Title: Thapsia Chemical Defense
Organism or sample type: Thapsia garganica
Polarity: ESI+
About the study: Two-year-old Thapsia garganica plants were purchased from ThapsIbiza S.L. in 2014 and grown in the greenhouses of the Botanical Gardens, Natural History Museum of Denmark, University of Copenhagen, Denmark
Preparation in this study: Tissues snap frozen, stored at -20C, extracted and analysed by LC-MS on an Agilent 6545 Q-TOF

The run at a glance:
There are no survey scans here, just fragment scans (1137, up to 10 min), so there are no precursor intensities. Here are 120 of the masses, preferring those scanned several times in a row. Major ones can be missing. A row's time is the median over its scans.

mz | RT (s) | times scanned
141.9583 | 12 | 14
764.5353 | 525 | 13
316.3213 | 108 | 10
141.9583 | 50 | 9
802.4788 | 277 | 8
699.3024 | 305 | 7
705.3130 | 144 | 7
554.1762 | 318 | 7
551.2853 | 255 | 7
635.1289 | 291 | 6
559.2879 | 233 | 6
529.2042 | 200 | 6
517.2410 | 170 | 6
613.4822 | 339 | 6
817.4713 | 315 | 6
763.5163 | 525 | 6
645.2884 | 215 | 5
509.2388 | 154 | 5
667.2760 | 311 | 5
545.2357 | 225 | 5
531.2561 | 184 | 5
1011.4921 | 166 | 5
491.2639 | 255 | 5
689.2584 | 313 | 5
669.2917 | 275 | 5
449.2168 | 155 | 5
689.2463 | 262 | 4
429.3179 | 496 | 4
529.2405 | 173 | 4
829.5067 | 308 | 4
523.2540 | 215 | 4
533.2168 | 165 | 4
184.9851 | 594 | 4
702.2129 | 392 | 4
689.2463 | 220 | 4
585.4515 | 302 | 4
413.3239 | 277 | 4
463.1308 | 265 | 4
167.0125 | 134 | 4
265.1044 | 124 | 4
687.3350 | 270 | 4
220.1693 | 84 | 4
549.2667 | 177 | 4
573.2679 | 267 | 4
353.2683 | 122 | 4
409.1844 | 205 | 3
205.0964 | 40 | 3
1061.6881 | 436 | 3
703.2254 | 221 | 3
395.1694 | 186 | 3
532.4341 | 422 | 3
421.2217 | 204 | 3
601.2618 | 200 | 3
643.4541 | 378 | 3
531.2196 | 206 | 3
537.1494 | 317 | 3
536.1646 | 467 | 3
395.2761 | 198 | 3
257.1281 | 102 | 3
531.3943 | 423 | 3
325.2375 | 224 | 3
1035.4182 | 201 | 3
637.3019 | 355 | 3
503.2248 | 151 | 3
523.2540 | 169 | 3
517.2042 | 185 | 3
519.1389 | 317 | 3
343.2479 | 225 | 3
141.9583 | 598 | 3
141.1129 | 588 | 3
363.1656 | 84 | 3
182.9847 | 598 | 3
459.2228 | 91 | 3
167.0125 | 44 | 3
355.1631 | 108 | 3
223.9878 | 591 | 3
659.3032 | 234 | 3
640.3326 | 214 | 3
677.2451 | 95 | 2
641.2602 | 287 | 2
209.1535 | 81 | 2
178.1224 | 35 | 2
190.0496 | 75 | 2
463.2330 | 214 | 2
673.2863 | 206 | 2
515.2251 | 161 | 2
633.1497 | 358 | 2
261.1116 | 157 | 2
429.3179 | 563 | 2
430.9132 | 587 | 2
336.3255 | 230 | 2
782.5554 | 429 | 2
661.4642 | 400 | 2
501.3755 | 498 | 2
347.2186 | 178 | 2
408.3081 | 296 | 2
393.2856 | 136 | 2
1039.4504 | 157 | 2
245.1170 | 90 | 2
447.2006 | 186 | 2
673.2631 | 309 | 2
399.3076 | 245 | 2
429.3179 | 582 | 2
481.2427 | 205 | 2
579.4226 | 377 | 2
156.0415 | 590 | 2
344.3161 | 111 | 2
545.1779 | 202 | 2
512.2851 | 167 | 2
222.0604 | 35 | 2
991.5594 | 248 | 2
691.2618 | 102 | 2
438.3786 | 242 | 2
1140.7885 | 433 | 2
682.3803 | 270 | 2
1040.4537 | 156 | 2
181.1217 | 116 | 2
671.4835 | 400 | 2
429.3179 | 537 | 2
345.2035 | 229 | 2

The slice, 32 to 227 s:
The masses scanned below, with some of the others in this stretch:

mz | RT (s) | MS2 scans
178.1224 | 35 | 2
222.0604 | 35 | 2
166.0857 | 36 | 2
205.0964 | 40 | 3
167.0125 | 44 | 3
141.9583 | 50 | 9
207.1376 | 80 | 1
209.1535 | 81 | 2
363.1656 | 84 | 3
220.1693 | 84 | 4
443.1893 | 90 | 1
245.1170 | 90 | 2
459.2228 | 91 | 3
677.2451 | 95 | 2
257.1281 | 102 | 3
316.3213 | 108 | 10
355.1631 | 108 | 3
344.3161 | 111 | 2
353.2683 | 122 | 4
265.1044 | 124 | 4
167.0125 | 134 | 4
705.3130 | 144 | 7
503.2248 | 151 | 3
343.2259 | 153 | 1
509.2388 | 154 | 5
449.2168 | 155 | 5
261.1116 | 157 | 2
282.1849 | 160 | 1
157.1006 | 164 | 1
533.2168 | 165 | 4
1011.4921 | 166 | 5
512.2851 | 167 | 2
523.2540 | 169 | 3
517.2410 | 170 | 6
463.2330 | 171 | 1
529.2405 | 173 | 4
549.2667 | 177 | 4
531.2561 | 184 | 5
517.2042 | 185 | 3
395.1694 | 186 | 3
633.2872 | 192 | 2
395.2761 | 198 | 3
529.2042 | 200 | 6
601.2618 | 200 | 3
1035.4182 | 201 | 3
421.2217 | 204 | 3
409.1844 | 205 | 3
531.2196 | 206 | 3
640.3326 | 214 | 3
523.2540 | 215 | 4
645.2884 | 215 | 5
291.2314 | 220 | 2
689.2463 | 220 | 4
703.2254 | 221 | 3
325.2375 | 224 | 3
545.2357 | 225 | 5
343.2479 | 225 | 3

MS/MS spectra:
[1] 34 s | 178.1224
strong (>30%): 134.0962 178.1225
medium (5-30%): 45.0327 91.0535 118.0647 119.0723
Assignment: C11H16NO+; most likely C11H15NO as [M+H]+. No structure assigned. Confidence 0.92.
Fragment ions: 178.1225: C11H16NO+ (precursor) | 134.0962: C9H12N+ | 119.0723: C8H9N+• | 118.0647: C8H8N+ | 91.0535: C7H7+ | 45.0327: C2H5O+

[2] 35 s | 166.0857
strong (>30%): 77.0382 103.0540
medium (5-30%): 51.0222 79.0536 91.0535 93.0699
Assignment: Composition C9H12NO2+; not identified further. Confidence 0.92.
Fragment ions: 103.0540: C8H7+ | 93.0699: C7H9+ | 91.0535: C7H7+ | 79.0536: C6H7+ | 77.0382: C6H5+ | 51.0222: C4H3+

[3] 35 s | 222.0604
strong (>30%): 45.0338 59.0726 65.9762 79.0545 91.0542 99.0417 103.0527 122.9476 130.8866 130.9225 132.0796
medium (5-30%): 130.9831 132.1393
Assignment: Best ion formula, uncertain: C7H12NO7+. This scan alone may not settle the call. Much of the strong signal is not assigned to this ion.

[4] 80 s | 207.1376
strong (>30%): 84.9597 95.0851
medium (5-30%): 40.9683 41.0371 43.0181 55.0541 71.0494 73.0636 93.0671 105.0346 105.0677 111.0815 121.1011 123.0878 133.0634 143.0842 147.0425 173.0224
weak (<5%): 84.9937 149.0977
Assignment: Composition C13H19O2+; not identified further. Confidence 0.93.
Fragment ions: 143.0842: C11H11+ | 133.0634: C9H9O+ | 121.1011: C9H13+ | 95.0851: C7H11+ | 73.0636: C4H9O+ | 71.0494: C4H7O+ | 55.0541: C4H7+ | 43.0181: C2H3O+

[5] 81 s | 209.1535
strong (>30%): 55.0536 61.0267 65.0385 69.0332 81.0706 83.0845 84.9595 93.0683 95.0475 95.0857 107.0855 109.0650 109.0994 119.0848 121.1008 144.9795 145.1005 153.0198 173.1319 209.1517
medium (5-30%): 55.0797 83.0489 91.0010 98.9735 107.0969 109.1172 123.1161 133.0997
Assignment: C13H21O2+; most likely C13H20O2 as [M+H]+. No structure assigned. Confidence 1.00.
Structure candidates for C13H20O2 [M+H]+, most likely first: CC(=O)C=CC12OC1(C)CCCC2(C)C (15%) | 1-cyclohexyl-2-methyl-3,8-dioxatricyclo[5.1.0.02,4]octane, CC12OC1CCC1OC12C1CCCCC1 (3%) | none of these (82%)
Fragment ions: 209.1517: C13H21O2+ (precursor) | 173.1319: C13H17+ | 145.1005: C11H13+ | 133.0997: C10H13+ | 123.1161: C9H15+ | 121.1008: C9H13+ | 119.0848: C9H11+ | 109.0650: C7H9O+ | 107.0855: C8H11+ | 95.0857: C7H11+ | 83.0845: C6H11+ | 83.0489: C5H7O+ | 81.0706: C6H9+ | 69.0332: C4H5O+ | 65.0385: C5H5+ | 55.0536: C4H7+

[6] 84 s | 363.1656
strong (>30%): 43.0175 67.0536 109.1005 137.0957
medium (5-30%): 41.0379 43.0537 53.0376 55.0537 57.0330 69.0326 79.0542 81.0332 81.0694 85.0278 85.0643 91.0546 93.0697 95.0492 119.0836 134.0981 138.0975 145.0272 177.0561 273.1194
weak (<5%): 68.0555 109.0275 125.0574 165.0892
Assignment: C16H27O9+; most likely C16H26O9 as [M+H]+. No structure assigned. Confidence 0.94.
Fragment ions: 145.0272: C9H5O2+ | 137.0957: C9H13O+ | 109.1005: C8H13+ | 109.0275: C6H5O2+ | 95.0492: C6H7O+ | 93.0697: C7H9+ | 91.0546: C7H7+ | 85.0643: C5H9O+ | 85.0278: C4H5O2+ | 81.0694: C6H9+ | 81.0332: C5H5O+ | 79.0542: C6H7+ | 69.0326: C4H5O+ | 67.0536: C5H7+ | 57.0330: C3H5O+ | 55.0537: C4H7+ | 53.0376: C4H5+ | 43.0537: C3H7+ | 43.0175: C2H3O+ | 41.0379: C3H5+

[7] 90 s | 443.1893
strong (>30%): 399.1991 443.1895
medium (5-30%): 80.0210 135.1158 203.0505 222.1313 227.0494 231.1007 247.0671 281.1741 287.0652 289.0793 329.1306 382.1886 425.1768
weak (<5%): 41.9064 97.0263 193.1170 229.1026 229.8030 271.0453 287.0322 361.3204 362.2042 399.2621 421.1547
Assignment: Neutral losses: H2O to 425.1768, CO2 to 399.1991. No confident formula. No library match.

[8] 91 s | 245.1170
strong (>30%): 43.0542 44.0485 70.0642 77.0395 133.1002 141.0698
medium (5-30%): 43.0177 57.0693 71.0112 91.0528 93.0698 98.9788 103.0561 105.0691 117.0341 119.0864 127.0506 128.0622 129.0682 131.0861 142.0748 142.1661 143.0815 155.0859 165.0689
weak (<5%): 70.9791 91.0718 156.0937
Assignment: Small ions: 155.0859 C12H11+, 141.0698 C11H9+, 133.1002 C10H13+, 131.0861 C10H11+, 119.0864 C9H11+, 105.0691 C8H9+, 93.0698 C7H9+, 77.0395 C6H5+, 70.0642 C4H8N+, 57.0693 C4H9+, 44.0485 C2H6N+, 43.0542 C3H7+, 43.0177 C2H3O+. No confident formula. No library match.

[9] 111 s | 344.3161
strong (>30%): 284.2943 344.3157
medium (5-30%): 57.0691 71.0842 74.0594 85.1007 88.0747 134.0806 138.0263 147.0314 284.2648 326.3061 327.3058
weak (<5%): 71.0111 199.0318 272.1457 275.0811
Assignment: C20H42NO3+; most likely C20H41NO3 as [M+H]+. No structure assigned. Confidence 0.88.
Fragment ions: 344.3157: C20H42NO3+ (precursor) | 326.3061: C20H40NO2+ | 284.2943: C18H38NO+ | 134.0806: C5H12NO3+ | 88.0747: C4H10NO+ | 85.1007: C6H13+ | 74.0594: C3H8NO+ | 71.0842: C5H11+ | 57.0691: C4H9+

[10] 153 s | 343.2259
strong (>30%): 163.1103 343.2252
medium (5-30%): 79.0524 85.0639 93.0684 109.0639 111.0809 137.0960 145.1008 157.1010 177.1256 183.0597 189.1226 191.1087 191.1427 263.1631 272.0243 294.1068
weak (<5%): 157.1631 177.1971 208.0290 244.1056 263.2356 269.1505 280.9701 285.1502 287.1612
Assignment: C22H31O3+; most likely C22H30O3 as [M+H]+. No structure assigned. Confidence 0.70.
Structure candidates for C22H30O3 [M+H]+, most likely first: 6alpha-Methylpregn-4-ene-3,11,20-trione, CC(=O)C1CCC2C3CC(C)C4=CC(=O)CCC4(C)C3C(=O)CC12C (40%) | 2alpha-Methylpregn-4-ene-3,11,20-trione, CC(=O)C1CCC2C3CCC4=CC(=O)C(C)CC4(C)C3C(=O)CC12C (17%) | COC1=CC2=CCC3C(C(=O)CC4(C)C(C(C)=O)CCC34)C2(C)CC1 (10%) | CC(=O)C1CCC2C3CCC4=CC(=O)CCC4(C)C3(C)C(=O)CC12C (8%) | C=C1C2=C(OC)C(=O)CCC2(C)C2CCC3(C)C(=O)CCC3C2C1C (6%) | none of these (19%)
Fragment ions: 343.2252: C22H31O3+ (precursor) | 287.1612: C18H23O3+ | 263.1631: C16H23O3+ | 191.1427: C13H19O+ | 177.1256: C12H17O+ | 163.1103: C11H15O+ | 157.1010: C12H13+ | 145.1008: C11H13+ | 137.0960: C9H13O+ | 111.0809: C7H11O+ | 109.0639: C7H9O+ | 85.0639: C5H9O+

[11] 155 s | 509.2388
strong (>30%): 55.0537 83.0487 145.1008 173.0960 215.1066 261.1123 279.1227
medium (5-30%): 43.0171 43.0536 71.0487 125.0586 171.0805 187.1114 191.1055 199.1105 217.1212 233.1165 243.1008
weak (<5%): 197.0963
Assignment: Formula C26H36O10, ion [M+H]+. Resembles Nortrilobolide (CC=C(C)C(=O)OC1CC2C(=C1C)C1OC(=O)C(C)(O)C1(O)C(OC(=O)CCC)CC2(C)OC(C)=O) but not peak for peak; possibly an isomer. Compound class: Organic acids and derivatives > Carboxylic acids and derivatives.
Fragment ions: 279.1227: C15H19O5+ | 261.1123: C15H17O4+ | 243.1008: C15H15O3+ | 233.1165: C14H17O3+ | 217.1212: C14H17O2+ | 215.1066: C14H15O2+ | 199.1105: C14H15O+ | 197.0963: C14H13O+ | 191.1055: C12H15O2+ | 187.1114: C13H15O+ | 173.0960: C12H13O+ | 171.0805: C12H11O+ | 145.1008: C11H13+ | 125.0586: C7H9O2+ | 83.0487: C5H7O+

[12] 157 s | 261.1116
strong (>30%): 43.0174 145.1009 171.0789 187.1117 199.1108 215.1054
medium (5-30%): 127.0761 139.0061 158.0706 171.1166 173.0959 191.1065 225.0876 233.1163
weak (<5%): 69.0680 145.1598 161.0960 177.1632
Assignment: Composition C15H17O4+; not identified further. Possibly formed in the source. Confidence 1.00.
Fragment ions: 233.1163: C14H17O3+ | 215.1054: C14H15O2+ | 199.1108: C14H15O+ | 191.1065: C12H15O2+ | 187.1117: C13H15O+ | 173.0959: C12H13O+ | 171.1166: C13H15+ | 171.0789: C12H11O+ | 161.0960: C11H13O+ | 145.1009: C11H13+ | 127.0761: C7H11O2+ | 43.0174: C2H3O+

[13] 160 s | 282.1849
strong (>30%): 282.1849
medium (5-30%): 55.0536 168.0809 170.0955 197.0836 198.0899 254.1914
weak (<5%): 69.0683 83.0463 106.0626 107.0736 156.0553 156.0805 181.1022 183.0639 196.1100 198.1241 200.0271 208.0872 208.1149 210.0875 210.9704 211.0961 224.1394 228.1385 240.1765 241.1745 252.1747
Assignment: C19H24NO+; most likely C19H23NO as [M+H]+. No structure assigned. Confidence 0.89.
Fragment ions: 282.1849: C19H24NO+ (precursor) | 254.1914: C18H24N+ | 252.1747: C18H22N+ | 228.1385: C15H18NO+ | 208.0872: C15H12O+• | 198.0899: C13H12NO+ | 197.0836: C13H11NO+• | 170.0955: C12H12N+ | 168.0809: C12H10N+ | 156.0805: C11H10N+ | 156.0553: C11H8O+• | 107.0736: C7H9N+• | 55.0536: C4H7+

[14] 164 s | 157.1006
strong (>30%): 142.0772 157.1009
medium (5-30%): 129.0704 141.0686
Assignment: Composition C12H13+; not identified further. Confidence 1.00.
Fragment ions: 157.1009: C12H13+ (precursor) | 142.0772: C11H10+• | 141.0686: C11H9+ | 129.0704: C10H9+

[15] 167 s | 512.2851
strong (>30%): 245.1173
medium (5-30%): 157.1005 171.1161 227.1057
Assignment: C26H42NO9+; most likely C26H38O9 as [M+NH4]+. No structure assigned. Confidence 0.97. Class: Prenol lipids.
Fragment ions: 245.1173: C15H17O3+ | 227.1057: C15H15O2+ | 171.1161: C13H15+ | 157.1005: C12H13+

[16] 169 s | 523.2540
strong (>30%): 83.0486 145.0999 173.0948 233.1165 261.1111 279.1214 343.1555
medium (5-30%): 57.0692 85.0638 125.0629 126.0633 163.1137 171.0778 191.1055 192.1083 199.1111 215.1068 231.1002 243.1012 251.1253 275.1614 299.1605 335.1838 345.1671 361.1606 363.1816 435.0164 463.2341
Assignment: C27H39O10+; most likely C27H38O10 as [M+H]+. No structure assigned. Confidence 0.96.
Structure candidates for C27H38O10 [M+H]+, most likely first: Trilobolide, CC=C(C)C(=O)OC1CC2C(=C1C)C1OC(=O)C(C)(O)C1(O)C(OC(=O)C(C)CC)CC2(C)OC(C)=O (26%) | none of these (74%)
Fragment ions: 463.2341: C25H35O8+ | 363.1816: C20H27O6+ | 345.1671: C20H25O5+ | 343.1555: C20H23O5+ | 335.1838: C19H27O5+ | 279.1214: C15H19O5+ | 275.1614: C17H23O3+ | 261.1111: C15H17O4+ | 251.1253: C14H19O4+ | 243.1012: C15H15O3+ | 233.1165: C14H17O3+ | 231.1002: C14H15O3+ | 215.1068: C14H15O2+ | 199.1111: C14H15O+ | 191.1055: C12H15O2+ | 173.0948: C12H13O+ | 145.0999: C11H13+ | 85.0638: C5H9O+ | 83.0486: C5H7O+ | 57.0692: C4H9+

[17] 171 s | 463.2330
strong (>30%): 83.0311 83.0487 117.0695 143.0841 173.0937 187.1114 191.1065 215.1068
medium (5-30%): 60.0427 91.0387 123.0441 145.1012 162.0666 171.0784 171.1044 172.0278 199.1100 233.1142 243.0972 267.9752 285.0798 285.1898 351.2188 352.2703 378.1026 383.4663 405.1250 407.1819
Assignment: Best ion formula, uncertain: C25H35O8+. Confidence 0.87.
Fragment ions: 215.1068: C14H15O2+ | 199.1100: C14H15O+ | 191.1065: C12H15O2+ | 187.1114: C13H15O+ | 162.0666: C10H10O2+• | 145.1012: C11H13+ | 143.0841: C11H11+ | 123.0441: C7H7O2+ | 117.0695: C9H9+ | 91.0387: C3H7O3+ | 83.0487: C5H7O+

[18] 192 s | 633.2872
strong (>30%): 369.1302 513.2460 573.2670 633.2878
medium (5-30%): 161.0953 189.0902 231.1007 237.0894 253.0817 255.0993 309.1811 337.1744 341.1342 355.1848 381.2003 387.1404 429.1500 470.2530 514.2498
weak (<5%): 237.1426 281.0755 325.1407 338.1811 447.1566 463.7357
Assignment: C31H46NaO12+; most likely C31H46O12 as [M+Na]+. No structure assigned. Confidence 0.96. Class: Carboxylic acids and derivatives.
Fragment ions: 633.2878: C31H46NaO12+ (precursor) | 429.1500: C21H26NaO8+ | 381.2003: C22H30NaO4+ | 369.1302: C19H22NaO6+ | 355.1848: C20H28NaO4+ | 341.1342: C18H22NaO5+ | 337.1744: C20H26NaO3+ | 309.1811: C19H26NaO2+ | 281.0755: C15H14NaO4+ | 253.0817: C14H14NaO3+ | 231.1007: C14H15O3+ | 189.0902: C12H13O2+ | 161.0953: C11H13O+

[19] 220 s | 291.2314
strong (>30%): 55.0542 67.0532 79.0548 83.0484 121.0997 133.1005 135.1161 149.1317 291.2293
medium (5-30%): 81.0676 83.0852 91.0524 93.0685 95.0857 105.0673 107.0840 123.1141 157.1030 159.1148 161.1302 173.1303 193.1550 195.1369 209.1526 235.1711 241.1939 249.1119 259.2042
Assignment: Composition C19H31O2+; not identified further. Confidence 1.00.
Fragment ions: 291.2293: C19H31O2+ (precursor) | 259.2042: C18H27O+ | 241.1939: C18H25+ | 209.1526: C13H21O2+ | 195.1369: C12H19O2+ | 149.1317: C11H17+ | 135.1161: C10H15+ | 133.1005: C10H13+ | 121.0997: C9H13+ | 107.0840: C8H11+ | 95.0857: C7H11+ | 93.0685: C7H9+ | 83.0852: C6H11+ | 83.0484: C5H7O+ | 79.0548: C6H7+ | 67.0532: C5H7+ | 55.0542: C4H7+

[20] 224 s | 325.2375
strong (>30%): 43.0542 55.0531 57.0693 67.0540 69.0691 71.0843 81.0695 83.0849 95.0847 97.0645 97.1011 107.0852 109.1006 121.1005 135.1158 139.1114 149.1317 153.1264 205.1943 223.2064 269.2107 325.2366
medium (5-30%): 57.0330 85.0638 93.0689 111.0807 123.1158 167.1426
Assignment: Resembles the [M+H-H2O]+ spectrum of MG 16:1 (m/z 311.2581); the precursor differs by +O -H2. (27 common, 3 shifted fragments) That gives C19H33O4+. Likely change: CH2 oxidized to a carbonyl. The link is tentative.
Fragment ions: 325.2366: C19H33O4+ (precursor) | 167.1426: C11H19O+ | 153.1264: C10H17O+ | 149.1317: C11H17+ | 139.1114: C9H15O+ | 135.1158: C10H15+ | 123.1158: C9H15+ | 121.1005: C9H13+ | 111.0807: C7H11O+ | 109.1006: C8H13+ | 107.0852: C8H11+ | 97.1011: C7H13+ | 97.0645: C6H9O+ | 95.0847: C7H11+ | 93.0689: C7H9+ | 85.0638: C5H9O+ | 83.0849: C6H11+ | 81.0695: C6H9+ | 71.0843: C5H11+ | 69.0691: C5H9+ | 67.0540: C5H7+ | 57.0693: C4H9+ | 57.0330: C3H5O+ | 55.0531: C4H7+

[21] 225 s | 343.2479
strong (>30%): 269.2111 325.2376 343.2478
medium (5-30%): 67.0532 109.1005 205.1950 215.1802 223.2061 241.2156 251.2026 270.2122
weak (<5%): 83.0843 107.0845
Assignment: C19H35O5+; most likely C19H34O5 as [M+H]+. No structure assigned. Confidence 0.79.
Structure candidates for C19H34O5 [M+H]+, most likely first: 2-(hydroxymethyl)-1,4-dioxacycloicosane-5,20-dione, O=C1CCCCCCCCCCCCCCC(=O)OC(CO)CO1 (14%) | 3-hydroxy-1,5-dioxacyclohenicosane-6,21-dione, O=C1CCCCCCCCCCCCCCC(=O)OCC(O)CO1 (5%) | none of these (81%)
Fragment ions: 343.2478: C19H35O5+ (precursor) | 325.2376: C19H33O4+ | 269.2111: C16H29O3+ | 241.2156: C15H29O2+ | 223.2061: C15H27O+ | 215.1802: C16H23+ | 205.1950: C15H25+ | 109.1005: C8H13+ | 107.0845: C8H11+ | 83.0843: C6H11+ | 67.0532: C5H7+

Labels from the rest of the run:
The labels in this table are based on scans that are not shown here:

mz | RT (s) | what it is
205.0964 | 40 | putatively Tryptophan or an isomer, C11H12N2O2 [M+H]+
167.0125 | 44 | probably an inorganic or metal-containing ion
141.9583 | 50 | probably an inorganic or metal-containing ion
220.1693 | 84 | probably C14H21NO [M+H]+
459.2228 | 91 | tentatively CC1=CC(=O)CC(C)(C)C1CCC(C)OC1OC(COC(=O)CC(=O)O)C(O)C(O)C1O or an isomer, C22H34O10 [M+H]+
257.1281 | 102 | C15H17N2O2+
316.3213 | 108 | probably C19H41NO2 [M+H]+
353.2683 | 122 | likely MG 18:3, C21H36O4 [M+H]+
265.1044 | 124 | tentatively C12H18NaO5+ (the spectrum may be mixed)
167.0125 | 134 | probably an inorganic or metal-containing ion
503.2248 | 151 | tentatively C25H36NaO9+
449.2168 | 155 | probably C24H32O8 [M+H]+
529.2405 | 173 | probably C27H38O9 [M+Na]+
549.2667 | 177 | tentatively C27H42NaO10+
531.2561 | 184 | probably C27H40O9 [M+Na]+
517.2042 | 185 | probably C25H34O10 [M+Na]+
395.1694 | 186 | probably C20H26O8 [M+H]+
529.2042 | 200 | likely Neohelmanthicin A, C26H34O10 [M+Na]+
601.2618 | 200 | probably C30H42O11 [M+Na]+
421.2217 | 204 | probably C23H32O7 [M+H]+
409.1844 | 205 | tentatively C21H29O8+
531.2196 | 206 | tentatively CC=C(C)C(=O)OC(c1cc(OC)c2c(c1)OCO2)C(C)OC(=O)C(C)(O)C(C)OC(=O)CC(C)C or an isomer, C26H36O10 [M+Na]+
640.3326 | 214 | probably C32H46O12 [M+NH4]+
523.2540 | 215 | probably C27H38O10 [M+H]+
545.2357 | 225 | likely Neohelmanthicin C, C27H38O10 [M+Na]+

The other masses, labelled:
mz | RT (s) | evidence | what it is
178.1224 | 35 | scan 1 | probably C11H15NO [M+H]+
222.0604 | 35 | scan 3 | tentatively C7H12NO7+ (the spectrum may be mixed)
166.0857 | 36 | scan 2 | C9H12NO2+
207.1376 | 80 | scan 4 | C13H19O2+
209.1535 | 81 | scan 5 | probably C13H20O2 [M+H]+
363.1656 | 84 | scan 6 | probably C16H26O9 [M+H]+
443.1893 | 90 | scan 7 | unlabelled
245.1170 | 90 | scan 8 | unlabelled
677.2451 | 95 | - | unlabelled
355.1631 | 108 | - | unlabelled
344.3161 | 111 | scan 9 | probably C20H41NO3 [M+H]+
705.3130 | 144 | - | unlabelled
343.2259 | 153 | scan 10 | probably C22H30O3 [M+H]+
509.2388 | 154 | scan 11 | tentatively Nortrilobolide or an isomer, C26H36O10 [M+H]+
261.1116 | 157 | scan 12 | C15H17O4+
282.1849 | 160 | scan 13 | probably C19H23NO [M+H]+
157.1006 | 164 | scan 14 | C12H13+
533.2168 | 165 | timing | probably [M+K]+ of the molecule that gives 512.2851 (C26H38O9)
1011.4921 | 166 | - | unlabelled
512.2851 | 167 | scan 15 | probably C26H38O9 [M+NH4]+
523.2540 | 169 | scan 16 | probably C27H38O10 [M+H]+
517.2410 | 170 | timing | probably [M+Na]+ of the molecule that gives 512.2851 (C26H38O9)
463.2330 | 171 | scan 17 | tentatively C25H35O8+
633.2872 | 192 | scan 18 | probably C31H46O12 [M+Na]+
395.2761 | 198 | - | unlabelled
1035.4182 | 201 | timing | probably [2M+Na]+ of the molecule that gives 529.2042 (likely Neohelmanthicin A)
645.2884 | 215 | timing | probably [M+Na]+ of the molecule that gives 640.3326 (C32H46O12)
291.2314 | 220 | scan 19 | C19H31O2+
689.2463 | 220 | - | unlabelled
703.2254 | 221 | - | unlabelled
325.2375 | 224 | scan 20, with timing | probably [M+H-H2O]+ of the molecule that gives 343.2479 (C19H34O5)
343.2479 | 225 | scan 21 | probably C19H34O5 [M+H]+

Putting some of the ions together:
- At 167 s, 3 masses probably come from one molecule, C26H38O9: 512.2851 [M+NH4]+, 517.2410 [M+Na]+ and 533.2168 [M+K]+.
- At 200 s, 2 masses probably come from one molecule, likely Neohelmanthicin A (C26H34O10): 529.2042 [M+Na]+ and 1035.4182 [2M+Na]+.
- At 214 s, 2 masses probably come from one molecule, C32H46O12: 640.3326 [M+NH4]+ and 645.2884 [M+Na]+.
- At 225 s, 2 masses probably come from one molecule, C19H34O5: 343.2479 [M+H]+ and 325.2375 [M+H-H2O]+.